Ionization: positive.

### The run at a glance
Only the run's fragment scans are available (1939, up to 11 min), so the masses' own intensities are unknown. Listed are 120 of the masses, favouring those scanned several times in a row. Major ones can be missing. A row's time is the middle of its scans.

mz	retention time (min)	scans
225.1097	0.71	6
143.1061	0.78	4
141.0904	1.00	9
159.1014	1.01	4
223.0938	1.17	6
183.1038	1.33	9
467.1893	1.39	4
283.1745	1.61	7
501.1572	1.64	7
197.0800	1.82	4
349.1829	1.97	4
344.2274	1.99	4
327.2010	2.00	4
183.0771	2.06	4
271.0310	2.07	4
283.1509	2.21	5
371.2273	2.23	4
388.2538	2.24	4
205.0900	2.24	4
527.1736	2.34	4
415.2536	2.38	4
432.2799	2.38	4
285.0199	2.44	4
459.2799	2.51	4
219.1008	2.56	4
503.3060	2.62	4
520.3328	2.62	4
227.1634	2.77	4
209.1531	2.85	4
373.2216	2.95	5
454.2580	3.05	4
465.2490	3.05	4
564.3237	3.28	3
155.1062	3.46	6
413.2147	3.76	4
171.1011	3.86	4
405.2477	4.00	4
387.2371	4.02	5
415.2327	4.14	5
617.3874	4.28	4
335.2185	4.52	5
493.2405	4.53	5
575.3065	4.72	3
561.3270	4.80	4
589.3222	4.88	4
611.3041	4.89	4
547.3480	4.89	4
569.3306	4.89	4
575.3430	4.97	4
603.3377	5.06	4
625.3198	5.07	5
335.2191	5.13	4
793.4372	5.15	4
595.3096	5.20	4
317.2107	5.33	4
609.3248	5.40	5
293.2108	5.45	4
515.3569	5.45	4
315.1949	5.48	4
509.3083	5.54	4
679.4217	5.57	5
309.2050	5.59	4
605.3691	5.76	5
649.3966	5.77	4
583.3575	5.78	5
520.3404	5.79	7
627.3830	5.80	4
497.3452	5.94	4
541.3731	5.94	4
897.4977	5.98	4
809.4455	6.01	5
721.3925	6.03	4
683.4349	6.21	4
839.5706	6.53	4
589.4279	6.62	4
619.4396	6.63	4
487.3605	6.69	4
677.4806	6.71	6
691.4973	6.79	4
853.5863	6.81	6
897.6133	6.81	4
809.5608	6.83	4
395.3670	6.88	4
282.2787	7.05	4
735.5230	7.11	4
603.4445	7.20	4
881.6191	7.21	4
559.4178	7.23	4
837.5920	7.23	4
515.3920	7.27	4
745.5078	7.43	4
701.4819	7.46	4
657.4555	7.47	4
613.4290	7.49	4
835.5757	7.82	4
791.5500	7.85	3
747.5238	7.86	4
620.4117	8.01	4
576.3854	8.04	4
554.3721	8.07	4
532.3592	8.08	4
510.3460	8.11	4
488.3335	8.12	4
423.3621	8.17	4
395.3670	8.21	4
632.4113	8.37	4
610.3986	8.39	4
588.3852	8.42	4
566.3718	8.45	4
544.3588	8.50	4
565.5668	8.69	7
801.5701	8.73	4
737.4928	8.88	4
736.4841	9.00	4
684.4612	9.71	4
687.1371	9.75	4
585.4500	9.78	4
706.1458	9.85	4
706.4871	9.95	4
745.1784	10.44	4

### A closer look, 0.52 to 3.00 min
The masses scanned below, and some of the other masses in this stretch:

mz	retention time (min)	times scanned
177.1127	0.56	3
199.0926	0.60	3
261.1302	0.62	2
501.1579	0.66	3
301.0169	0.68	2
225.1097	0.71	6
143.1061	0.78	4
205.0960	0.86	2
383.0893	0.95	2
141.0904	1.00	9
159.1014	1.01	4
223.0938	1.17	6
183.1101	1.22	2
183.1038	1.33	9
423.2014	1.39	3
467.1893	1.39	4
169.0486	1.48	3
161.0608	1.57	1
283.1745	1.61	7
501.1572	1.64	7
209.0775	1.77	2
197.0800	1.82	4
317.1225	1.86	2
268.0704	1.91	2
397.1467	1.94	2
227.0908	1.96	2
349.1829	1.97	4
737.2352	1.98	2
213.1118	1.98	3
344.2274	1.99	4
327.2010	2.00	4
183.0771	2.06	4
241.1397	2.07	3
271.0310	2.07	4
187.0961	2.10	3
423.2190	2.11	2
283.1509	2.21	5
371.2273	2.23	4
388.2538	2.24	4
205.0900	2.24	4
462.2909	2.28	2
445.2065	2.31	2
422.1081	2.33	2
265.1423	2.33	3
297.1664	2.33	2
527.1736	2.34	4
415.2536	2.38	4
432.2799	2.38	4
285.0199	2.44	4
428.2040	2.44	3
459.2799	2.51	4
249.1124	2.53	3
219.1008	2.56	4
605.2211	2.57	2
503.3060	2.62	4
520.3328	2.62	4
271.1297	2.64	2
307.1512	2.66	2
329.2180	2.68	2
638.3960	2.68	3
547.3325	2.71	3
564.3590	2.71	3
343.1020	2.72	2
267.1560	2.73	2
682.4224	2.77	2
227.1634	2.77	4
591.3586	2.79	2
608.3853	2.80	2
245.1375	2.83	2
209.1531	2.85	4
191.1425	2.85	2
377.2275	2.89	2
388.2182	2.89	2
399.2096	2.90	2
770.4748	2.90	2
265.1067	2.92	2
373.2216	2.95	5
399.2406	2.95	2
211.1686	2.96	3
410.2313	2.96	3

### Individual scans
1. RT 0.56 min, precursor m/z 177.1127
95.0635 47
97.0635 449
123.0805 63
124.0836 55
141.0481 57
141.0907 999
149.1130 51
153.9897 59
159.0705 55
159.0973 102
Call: Ion C8H17O4+, likely [M+H]+ of C8H16O4; structure open. A better scan would help confirm this.
Ranked candidates for C8H16O4 [M+H]+:
CC(O)C1(O)CCC(O)OC1C (in silico) 0.07
2,3-Dihydropyrenophorolic acid, CC(O)CCC(O)CCC(=O)O 0.04
none of these 0.89
Assigned peaks:
m/z 141.0907 C8H13O2+ loss of 2 H2O
m/z 123.0805 C8H11O+ loss of 3 H2O

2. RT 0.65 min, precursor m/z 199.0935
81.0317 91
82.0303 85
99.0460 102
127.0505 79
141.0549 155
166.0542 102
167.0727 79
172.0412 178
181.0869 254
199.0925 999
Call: Tentative composition C8H16NaO4+. A better scan would help confirm this.

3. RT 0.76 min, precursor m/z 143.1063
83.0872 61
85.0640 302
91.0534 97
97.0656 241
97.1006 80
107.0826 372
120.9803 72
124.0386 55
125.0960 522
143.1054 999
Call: Ion C8H15O2+, likely [M+H]+ of C8H14O2; structure open. A better scan would help confirm this.
Ranked candidates for C8H14O2 [M+H]+:
CCCC1CCCC(=O)O1 0.32
4-butyl-2-methylidene-1,3-dioxolane, C=C1OCC(CCCC)O1 0.08
6-Methylheptan-2,4-dione, CC(=O)CC(=O)CC(C)C 0.08
gamma-Octanolactone, CCCCC1CCC(=O)O1 0.06
none of these 0.46
Assigned peaks:
m/z 143.1054 precursor
m/z 125.0960 C8H13O+ loss of H2O
m/z 97.1006 C7H13+ loss of CH2O2
m/z 97.0656 C6H9O+ loss of C2H6O
m/z 91.0534 C7H7+
m/z 85.0640 C5H9O+ loss of C3H6O

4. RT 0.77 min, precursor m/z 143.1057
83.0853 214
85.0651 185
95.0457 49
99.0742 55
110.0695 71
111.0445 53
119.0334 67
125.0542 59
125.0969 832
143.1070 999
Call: Losses from the precursor: C2H4O2 to 83.0853. Fragments with one fitting formula: 85.0651 C5H9O+, 83.0853 C6H11+.

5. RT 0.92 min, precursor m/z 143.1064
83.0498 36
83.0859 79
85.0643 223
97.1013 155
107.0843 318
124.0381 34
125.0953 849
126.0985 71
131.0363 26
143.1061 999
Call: Ion C8H15O2+, likely [M+H]+ of C8H14O2; structure open. A better scan would help confirm this.
Ranked candidates for C8H14O2 [M+H]+:
gamma-Octanolactone, CCCCC1CCC(=O)O1 0.09
3,6-Octanedione, CCC(=O)CCC(=O)CC 0.04
6-methylheptane-2,5-dione, CC(=O)CCC(=O)C(C)C 0.03
3-methylheptane-2,6-dione, CC(=O)CCC(C)C(C)=O 0.03
2,5-Octanedione, CCCC(=O)CCC(C)=O 0.03
none of these 0.78
Assigned peaks:
m/z 143.1061 precursor
m/z 125.0953 C8H13O+ loss of H2O
m/z 107.0843 C8H11+ loss of 2 H2O
m/z 97.1013 C7H13+ loss of CH2O2
m/z 85.0643 C5H9O+ loss of C3H6O
m/z 83.0859 C6H11+ loss of C2H4O2
m/z 83.0498 C5H7O+ loss of C3H8O

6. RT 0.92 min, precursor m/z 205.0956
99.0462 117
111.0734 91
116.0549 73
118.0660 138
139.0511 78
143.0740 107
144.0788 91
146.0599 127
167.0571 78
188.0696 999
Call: Losses from the precursor: NH3 to 188.0696.

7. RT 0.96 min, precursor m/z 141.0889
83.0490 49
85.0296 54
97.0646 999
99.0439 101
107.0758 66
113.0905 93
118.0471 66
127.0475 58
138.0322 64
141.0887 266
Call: Fragments with one fitting formula: 99.0439 C5H7O2+, 97.0646 C6H9O+.

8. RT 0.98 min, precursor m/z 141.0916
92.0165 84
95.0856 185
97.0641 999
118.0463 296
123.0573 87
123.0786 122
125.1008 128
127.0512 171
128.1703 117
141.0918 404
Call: Ion formula C8H13O2+; adduct and structure open. A better scan would help confirm this.
Assigned peaks:
m/z 141.0918 precursor
m/z 97.0641 C6H9O+ loss of C2H4O
m/z 95.0856 C7H11+ loss of CH2O2

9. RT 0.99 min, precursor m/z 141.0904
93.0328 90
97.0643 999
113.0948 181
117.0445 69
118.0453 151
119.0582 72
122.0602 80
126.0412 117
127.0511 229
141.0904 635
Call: Ion formula C8H13O2+; adduct and structure open. A better scan would help confirm this.
Assigned peaks:
m/z 141.0904 precursor
m/z 97.0643 C6H9O+ loss of C2H4O
m/z 93.0328 C6H5O+

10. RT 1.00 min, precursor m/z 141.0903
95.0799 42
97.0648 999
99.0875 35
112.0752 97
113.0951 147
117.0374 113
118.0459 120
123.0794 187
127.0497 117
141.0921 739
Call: Ion formula C8H13O2+; adduct and structure open. A better scan would help confirm this.
Assigned peaks:
m/z 141.0921 precursor
m/z 123.0794 C8H11O+ loss of H2O
m/z 113.0951 C7H13O+ loss of CO
m/z 97.0648 C6H9O+ loss of C2H4O

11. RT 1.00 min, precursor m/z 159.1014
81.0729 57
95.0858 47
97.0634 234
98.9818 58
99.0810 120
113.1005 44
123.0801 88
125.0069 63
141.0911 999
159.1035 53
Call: Ion C8H15O3+, likely [M+H]+ of C8H14O3; structure open. A better scan would help confirm this.
Assigned peaks:
m/z 141.0911 C8H13O2+ loss of H2O
m/z 123.0801 C8H11O+ loss of 2 H2O
m/z 99.0810 C6H11O+ loss of C2H4O2
m/z 95.0858 C7H11+ loss of CH2O2 + H2O

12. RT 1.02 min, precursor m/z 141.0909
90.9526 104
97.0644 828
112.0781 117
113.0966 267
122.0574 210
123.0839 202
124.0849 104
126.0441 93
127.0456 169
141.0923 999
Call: Appears at about the same time as scan 11, and together they fit one molecule, C8H14O3, as [M+H]+ there and [M+H-H2O]+ here. From this scan alone: Losses from the precursor: CO to 113.0966. Fragments with one fitting formula: 113.0966 C7H13O+, 97.0644 C6H9O+. Candidate ion formulas, none certain: C8H13O2+ 0.38.

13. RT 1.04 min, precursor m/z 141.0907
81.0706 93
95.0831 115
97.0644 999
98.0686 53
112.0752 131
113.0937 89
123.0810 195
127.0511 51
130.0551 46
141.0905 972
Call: Appears at about the same time as scan 11, and together they fit one molecule, C8H14O3, as [M+H]+ there and [M+H-H2O]+ here. So this ion is probably C8H13O2+.
Assigned peaks:
m/z 141.0905 precursor
m/z 123.0810 C8H11O+ loss of H2O
m/z 97.0644 C6H9O+ loss of C2H4O
m/z 81.0706 C6H9+ loss of C2H4O2

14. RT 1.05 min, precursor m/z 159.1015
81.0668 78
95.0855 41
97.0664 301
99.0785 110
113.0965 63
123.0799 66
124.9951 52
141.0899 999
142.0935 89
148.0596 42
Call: Ion C8H15O3+, likely [M+H]+ of C8H14O3; structure open. A better scan would help confirm this.
Assigned peaks:
m/z 141.0899 C8H13O2+ loss of H2O
m/z 123.0799 C8H11O+ loss of 2 H2O
m/z 113.0965 C7H13O+ loss of CH2O2
m/z 95.0855 C7H11+ loss of CH2O2 + H2O

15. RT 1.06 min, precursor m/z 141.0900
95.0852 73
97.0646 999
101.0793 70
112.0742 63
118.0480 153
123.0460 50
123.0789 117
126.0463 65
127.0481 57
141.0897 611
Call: Appears at about the same time as scan 11, and together they fit one molecule, C8H14O3, as [M+H]+ there and [M+H-H2O]+ here. From this scan alone: Losses from the precursor: H2O to 123.0789. Fragments with one fitting formula: 97.0646 C6H9O+, 95.0852 C7H11+.

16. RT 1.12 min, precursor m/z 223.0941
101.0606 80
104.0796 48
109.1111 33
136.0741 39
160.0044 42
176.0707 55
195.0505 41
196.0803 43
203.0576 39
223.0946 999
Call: Tentative composition C10H16NaO4+. A better scan would help confirm this.

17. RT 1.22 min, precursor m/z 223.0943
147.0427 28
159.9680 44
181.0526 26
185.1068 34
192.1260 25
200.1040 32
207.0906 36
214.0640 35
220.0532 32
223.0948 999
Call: Tentative composition C10H16NaO4+. A better scan would help confirm this.

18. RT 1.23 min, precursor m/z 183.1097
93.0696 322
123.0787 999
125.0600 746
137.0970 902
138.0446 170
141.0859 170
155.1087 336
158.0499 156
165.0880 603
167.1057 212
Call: Unassigned.

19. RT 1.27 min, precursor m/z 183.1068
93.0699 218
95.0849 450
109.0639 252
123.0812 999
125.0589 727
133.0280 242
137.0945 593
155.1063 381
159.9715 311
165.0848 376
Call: Unassigned.

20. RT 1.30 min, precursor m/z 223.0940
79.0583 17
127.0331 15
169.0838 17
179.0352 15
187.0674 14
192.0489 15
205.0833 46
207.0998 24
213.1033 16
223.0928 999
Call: Tentative composition C10H16NaO4+.

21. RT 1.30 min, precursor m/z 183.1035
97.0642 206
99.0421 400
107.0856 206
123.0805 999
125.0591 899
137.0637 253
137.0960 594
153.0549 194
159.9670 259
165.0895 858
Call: Fragments with one fitting formula: 153.0549 C8H9O3+, 123.0805 C8H11O+, 107.0856 C8H11+.

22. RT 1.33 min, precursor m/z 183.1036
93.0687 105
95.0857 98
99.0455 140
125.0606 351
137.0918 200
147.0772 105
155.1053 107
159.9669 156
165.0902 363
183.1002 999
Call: Fragments with one fitting formula: 95.0857 C7H11+.

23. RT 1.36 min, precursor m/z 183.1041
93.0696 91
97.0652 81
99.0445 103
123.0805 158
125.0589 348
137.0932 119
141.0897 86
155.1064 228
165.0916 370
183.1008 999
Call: No confident match or formula.

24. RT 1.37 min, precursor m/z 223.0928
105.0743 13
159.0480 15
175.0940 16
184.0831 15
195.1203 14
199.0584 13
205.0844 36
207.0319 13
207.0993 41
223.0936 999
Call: Tentative composition C10H16NaO4+. A better scan would help confirm this.

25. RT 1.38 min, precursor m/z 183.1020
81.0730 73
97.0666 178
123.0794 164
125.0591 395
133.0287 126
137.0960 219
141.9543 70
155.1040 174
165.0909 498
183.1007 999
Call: Ion C10H15O3+, likely [M+H]+ of C10H14O3; structure open. A better scan would help confirm this.
Assigned peaks:
m/z 183.1007 precursor
m/z 165.0909 C10H13O2+ loss of H2O
m/z 137.0960 C9H13O+ loss of CH2O2
m/z 125.0591 C7H9O2+ loss of C3H6O
m/z 123.0794 C8H11O+ loss of C2H4O2

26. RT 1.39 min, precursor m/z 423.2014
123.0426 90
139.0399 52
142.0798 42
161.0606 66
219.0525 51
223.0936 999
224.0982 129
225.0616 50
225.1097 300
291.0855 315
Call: Tentative composition C22H31O8+. The call may need more than this one scan. Some main peaks are unassigned, so the spectrum may be mixed.

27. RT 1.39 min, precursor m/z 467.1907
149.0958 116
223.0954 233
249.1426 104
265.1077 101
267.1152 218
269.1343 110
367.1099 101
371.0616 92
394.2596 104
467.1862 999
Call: Fragments with one fitting formula: 149.0958 C10H13O+.

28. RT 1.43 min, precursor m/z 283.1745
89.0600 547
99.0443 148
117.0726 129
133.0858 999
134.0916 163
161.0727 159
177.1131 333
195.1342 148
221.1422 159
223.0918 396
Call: [M+H]+ of C12H26O7; best candidate, uncertain: Hexaethylene glycol, OCCOCCOCCOCCOCCOCCO.

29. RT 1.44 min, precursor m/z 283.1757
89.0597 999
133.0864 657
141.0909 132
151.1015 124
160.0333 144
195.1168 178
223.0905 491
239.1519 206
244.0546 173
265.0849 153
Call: [M+H]+ of C12H26O7; best candidate, uncertain: Hexaethylene glycol, OCCOCCOCCOCCOCCOCCO.

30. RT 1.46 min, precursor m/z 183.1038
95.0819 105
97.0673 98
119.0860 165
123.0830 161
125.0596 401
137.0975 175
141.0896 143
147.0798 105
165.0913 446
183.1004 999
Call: Losses from the precursor: CH2O2 to 137.0975, C2H4O2 to 123.0830. Fragments with one fitting formula: 165.0913 C10H13O2+, 119.0860 C9H11+.

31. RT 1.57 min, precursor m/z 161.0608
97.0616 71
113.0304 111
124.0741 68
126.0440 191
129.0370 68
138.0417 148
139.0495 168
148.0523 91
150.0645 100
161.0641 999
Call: No confident match or formula.

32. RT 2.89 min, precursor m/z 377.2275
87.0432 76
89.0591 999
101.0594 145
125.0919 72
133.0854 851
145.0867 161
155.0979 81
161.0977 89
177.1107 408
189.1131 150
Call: Fragments with one fitting formula: 101.0594 C5H9O2+, 89.0591 C4H9O2+, 87.0432 C4H7O2+.

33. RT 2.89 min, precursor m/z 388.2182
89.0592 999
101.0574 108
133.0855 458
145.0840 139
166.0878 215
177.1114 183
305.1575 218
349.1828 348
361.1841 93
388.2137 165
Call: Fragments with one fitting formula: 133.0855 C6H13O3+, 89.0592 C4H9O2+.

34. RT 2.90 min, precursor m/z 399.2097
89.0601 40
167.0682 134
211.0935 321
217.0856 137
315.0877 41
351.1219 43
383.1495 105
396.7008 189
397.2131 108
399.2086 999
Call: Fragments with one fitting formula: 89.0601 C4H9O2+.

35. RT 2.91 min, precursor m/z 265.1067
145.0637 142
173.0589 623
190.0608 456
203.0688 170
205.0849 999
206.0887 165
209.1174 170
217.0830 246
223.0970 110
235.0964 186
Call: Ion formula C14H17O5+; adduct and structure open. A better scan would help confirm this.
Assigned peaks:
m/z 235.0964 C13H15O4+ loss of CH2O
m/z 223.0970 C12H15O4+ loss of C2H2O
m/z 209.1174 C12H17O3+ loss of C2O2
m/z 205.0849 C12H13O3+ loss of C2H4O2
m/z 173.0589 C11H9O2+ loss of C3H8O3
m/z 145.0637 C10H9O+

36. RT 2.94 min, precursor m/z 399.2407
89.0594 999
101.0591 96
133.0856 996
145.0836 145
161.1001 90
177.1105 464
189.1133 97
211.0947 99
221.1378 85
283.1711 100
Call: Fragments with one fitting formula: 133.0856 C6H13O3+, 89.0594 C4H9O2+.

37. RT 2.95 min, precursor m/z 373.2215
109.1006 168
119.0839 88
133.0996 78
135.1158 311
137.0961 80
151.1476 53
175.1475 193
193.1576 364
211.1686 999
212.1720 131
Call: [M+H]+ of C19H32O7; a weak lead is CC1=C(CCC(C)OC2OC(CO)C(O)C(O)C2O)C(C)(C)CC(=O)C1 or something close to it. Likely class: Fatty Acyls.
Assigned peaks:
m/z 211.1686 C13H23O2+
m/z 193.1576 C13H21O+
m/z 175.1475 C13H19+
m/z 151.1476 C11H19+
m/z 137.0961 C9H13O+
m/z 135.1158 C10H15+
m/z 109.1006 C8H13+

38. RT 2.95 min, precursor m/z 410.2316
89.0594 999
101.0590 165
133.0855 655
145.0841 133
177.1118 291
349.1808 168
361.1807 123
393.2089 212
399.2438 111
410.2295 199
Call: Fragments with one fitting formula: 133.0855 C6H13O3+, 89.0594 C4H9O2+. Candidate ion formulas, none certain: C17H36N3O6S+ 0.46.

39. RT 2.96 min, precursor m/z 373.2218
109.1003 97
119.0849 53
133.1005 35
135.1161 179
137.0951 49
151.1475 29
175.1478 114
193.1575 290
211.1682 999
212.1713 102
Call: [M+H]+ of C19H32O7; a weak lead is CC1=C(CCC(C)OC2OC(CO)C(O)C(O)C2O)C(C)(C)CC(=O)C1 or something close to it. Likely class: Fatty Acyls.
Assigned peaks:
m/z 211.1682 C13H23O2+
m/z 193.1575 C13H21O+
m/z 175.1478 C13H19+
m/z 137.0951 C9H13O+
m/z 135.1161 C10H15+
m/z 119.0849 C9H11+
m/z 109.1003 C8H13+

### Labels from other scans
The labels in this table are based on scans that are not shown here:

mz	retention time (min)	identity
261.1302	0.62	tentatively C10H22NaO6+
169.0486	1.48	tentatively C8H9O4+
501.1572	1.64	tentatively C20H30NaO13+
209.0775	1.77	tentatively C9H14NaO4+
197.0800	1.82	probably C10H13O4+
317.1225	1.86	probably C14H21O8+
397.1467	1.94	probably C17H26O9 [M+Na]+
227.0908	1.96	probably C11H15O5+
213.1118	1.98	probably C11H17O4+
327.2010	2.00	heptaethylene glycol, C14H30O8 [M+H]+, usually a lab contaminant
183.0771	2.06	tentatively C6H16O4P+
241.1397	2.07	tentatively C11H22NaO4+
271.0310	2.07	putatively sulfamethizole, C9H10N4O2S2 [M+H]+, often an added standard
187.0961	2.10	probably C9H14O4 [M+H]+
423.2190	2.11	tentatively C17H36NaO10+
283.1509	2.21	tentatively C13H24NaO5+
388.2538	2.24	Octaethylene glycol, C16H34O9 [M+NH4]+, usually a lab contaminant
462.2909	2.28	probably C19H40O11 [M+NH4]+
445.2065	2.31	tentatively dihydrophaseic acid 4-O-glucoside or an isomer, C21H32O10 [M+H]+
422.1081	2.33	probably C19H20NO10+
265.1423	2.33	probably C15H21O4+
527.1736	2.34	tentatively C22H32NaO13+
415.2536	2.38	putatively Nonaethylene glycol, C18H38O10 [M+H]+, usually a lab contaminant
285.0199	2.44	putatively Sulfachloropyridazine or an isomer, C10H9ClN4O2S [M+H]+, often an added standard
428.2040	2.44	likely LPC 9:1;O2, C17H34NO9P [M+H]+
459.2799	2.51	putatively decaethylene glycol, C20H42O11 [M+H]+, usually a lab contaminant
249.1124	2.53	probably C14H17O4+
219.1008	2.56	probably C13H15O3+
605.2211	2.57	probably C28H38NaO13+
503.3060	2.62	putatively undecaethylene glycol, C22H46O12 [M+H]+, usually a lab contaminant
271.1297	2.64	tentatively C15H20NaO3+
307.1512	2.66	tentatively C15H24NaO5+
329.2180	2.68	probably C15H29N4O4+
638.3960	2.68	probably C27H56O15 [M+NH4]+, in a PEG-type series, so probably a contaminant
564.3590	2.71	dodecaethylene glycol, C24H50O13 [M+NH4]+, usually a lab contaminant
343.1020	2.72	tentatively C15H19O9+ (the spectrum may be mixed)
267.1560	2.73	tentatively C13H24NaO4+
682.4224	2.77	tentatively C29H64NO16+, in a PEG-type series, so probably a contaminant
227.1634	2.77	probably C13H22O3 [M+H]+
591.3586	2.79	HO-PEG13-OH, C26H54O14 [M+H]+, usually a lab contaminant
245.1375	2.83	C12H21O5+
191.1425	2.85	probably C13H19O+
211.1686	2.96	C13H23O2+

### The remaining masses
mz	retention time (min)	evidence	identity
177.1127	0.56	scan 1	probably C8H16O4 [M+H]+
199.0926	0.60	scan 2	tentatively C8H16NaO4+
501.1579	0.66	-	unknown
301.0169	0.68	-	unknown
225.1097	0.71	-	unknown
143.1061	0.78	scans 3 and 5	probably C8H14O2 [M+H]+
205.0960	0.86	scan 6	unknown
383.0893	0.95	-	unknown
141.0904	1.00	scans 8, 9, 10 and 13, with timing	probably [M+H-H2O]+ of the molecule that gives 159.1014 (C8H14O3)
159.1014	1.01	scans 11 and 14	probably C8H14O3 [M+H]+
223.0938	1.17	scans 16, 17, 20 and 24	tentatively C10H16NaO4+
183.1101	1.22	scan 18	unknown
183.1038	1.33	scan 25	probably C10H14O3 [M+H]+
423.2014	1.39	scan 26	tentatively C22H31O8+ (the spectrum may be mixed)
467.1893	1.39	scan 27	unknown
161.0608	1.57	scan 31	unknown
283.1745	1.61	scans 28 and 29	tentatively Hexaethylene glycol, C12H26O7 [M+H]+, usually a lab contaminant
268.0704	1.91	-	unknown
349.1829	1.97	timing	probably [M+Na]+ of the molecule that gives 327.2010 (heptaethylene glycol), usually a lab contaminant
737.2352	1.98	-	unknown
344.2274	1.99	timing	probably [M+NH4]+ of the molecule that gives 327.2010 (heptaethylene glycol), usually a lab contaminant
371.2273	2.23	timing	probably [M+H]+ of the molecule that gives 388.2538 (Octaethylene glycol), usually a lab contaminant
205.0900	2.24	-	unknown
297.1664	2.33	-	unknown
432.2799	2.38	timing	probably [M+NH4]+ of the molecule that gives 415.2536 (putatively Nonaethylene glycol), usually a lab contaminant
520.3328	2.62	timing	probably [M+NH4]+ of the molecule that gives 503.3060 (putatively undecaethylene glycol), usually a lab contaminant
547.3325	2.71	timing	probably [M+H]+ of the molecule that gives 564.3590 (dodecaethylene glycol), usually a lab contaminant
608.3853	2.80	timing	probably [M+NH4]+ of the molecule that gives 591.3586 (HO-PEG13-OH), usually a lab contaminant
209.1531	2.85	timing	probably [M+H-H2O]+ of the molecule that gives 227.1634 (C13H22O3)
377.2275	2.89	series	probably an ethoxylated polymer, one of a series with steps of C2H4O
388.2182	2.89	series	probably an ethoxylated polymer, one of a series with steps of C2H4O
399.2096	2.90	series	probably an ethoxylated polymer, one of a series with steps of C2H4O
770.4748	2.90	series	probably an ethoxylated polymer, one of a series with steps of C2H4O
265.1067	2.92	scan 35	probably C14H17O5+
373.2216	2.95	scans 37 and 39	tentatively CC1=C(CCC(C)OC2OC(CO)C(O)C(O)C2O)C(C)(C)CC(=O)C1 or an isomer, C19H32O7 [M+H]+
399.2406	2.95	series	probably an ethoxylated polymer, one of a series with steps of C2H4O
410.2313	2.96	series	probably an ethoxylated polymer, one of a series with steps of C2H4O

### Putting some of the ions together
- At 1.01 min, 2 masses probably come from one molecule, C8H14O3: 159.1014 [M+H]+ and 141.0904 [M+H-H2O]+.
- At 2.00 min, 3 masses probably come from one molecule, heptaethylene glycol (C14H30O8), usually a lab contaminant: 327.2010 [M+H]+, 349.1829 [M+Na]+ and 344.2274 [M+NH4]+.
- At 2.24 min, 2 masses probably come from one molecule, Octaethylene glycol (C16H34O9), usually a lab contaminant: 388.2538 [M+NH4]+ and 371.2273 [M+H]+.
- At 2.38 min, 2 masses probably come from one molecule, putatively Nonaethylene glycol (C18H38O10), usually a lab contaminant: 415.2536 [M+H]+ and 432.2799 [M+NH4]+.
- At 2.62 min, 2 masses probably come from one molecule, putatively undecaethylene glycol (C22H46O12), usually a lab contaminant: 503.3060 [M+H]+ and 520.3328 [M+NH4]+.
- At 2.71 min, 2 masses probably come from one molecule, dodecaethylene glycol (C24H50O13), usually a lab contaminant: 564.3590 [M+NH4]+ and 547.3325 [M+H]+.
- At 2.77 min, 2 masses probably come from one molecule, C13H22O3: 227.1634 [M+H]+ and 209.1531 [M+H-H2O]+.
- At 2.79 min, 2 masses probably come from one molecule, HO-PEG13-OH (C26H54O14), usually a lab contaminant: 591.3586 [M+H]+ and 608.3853 [M+NH4]+.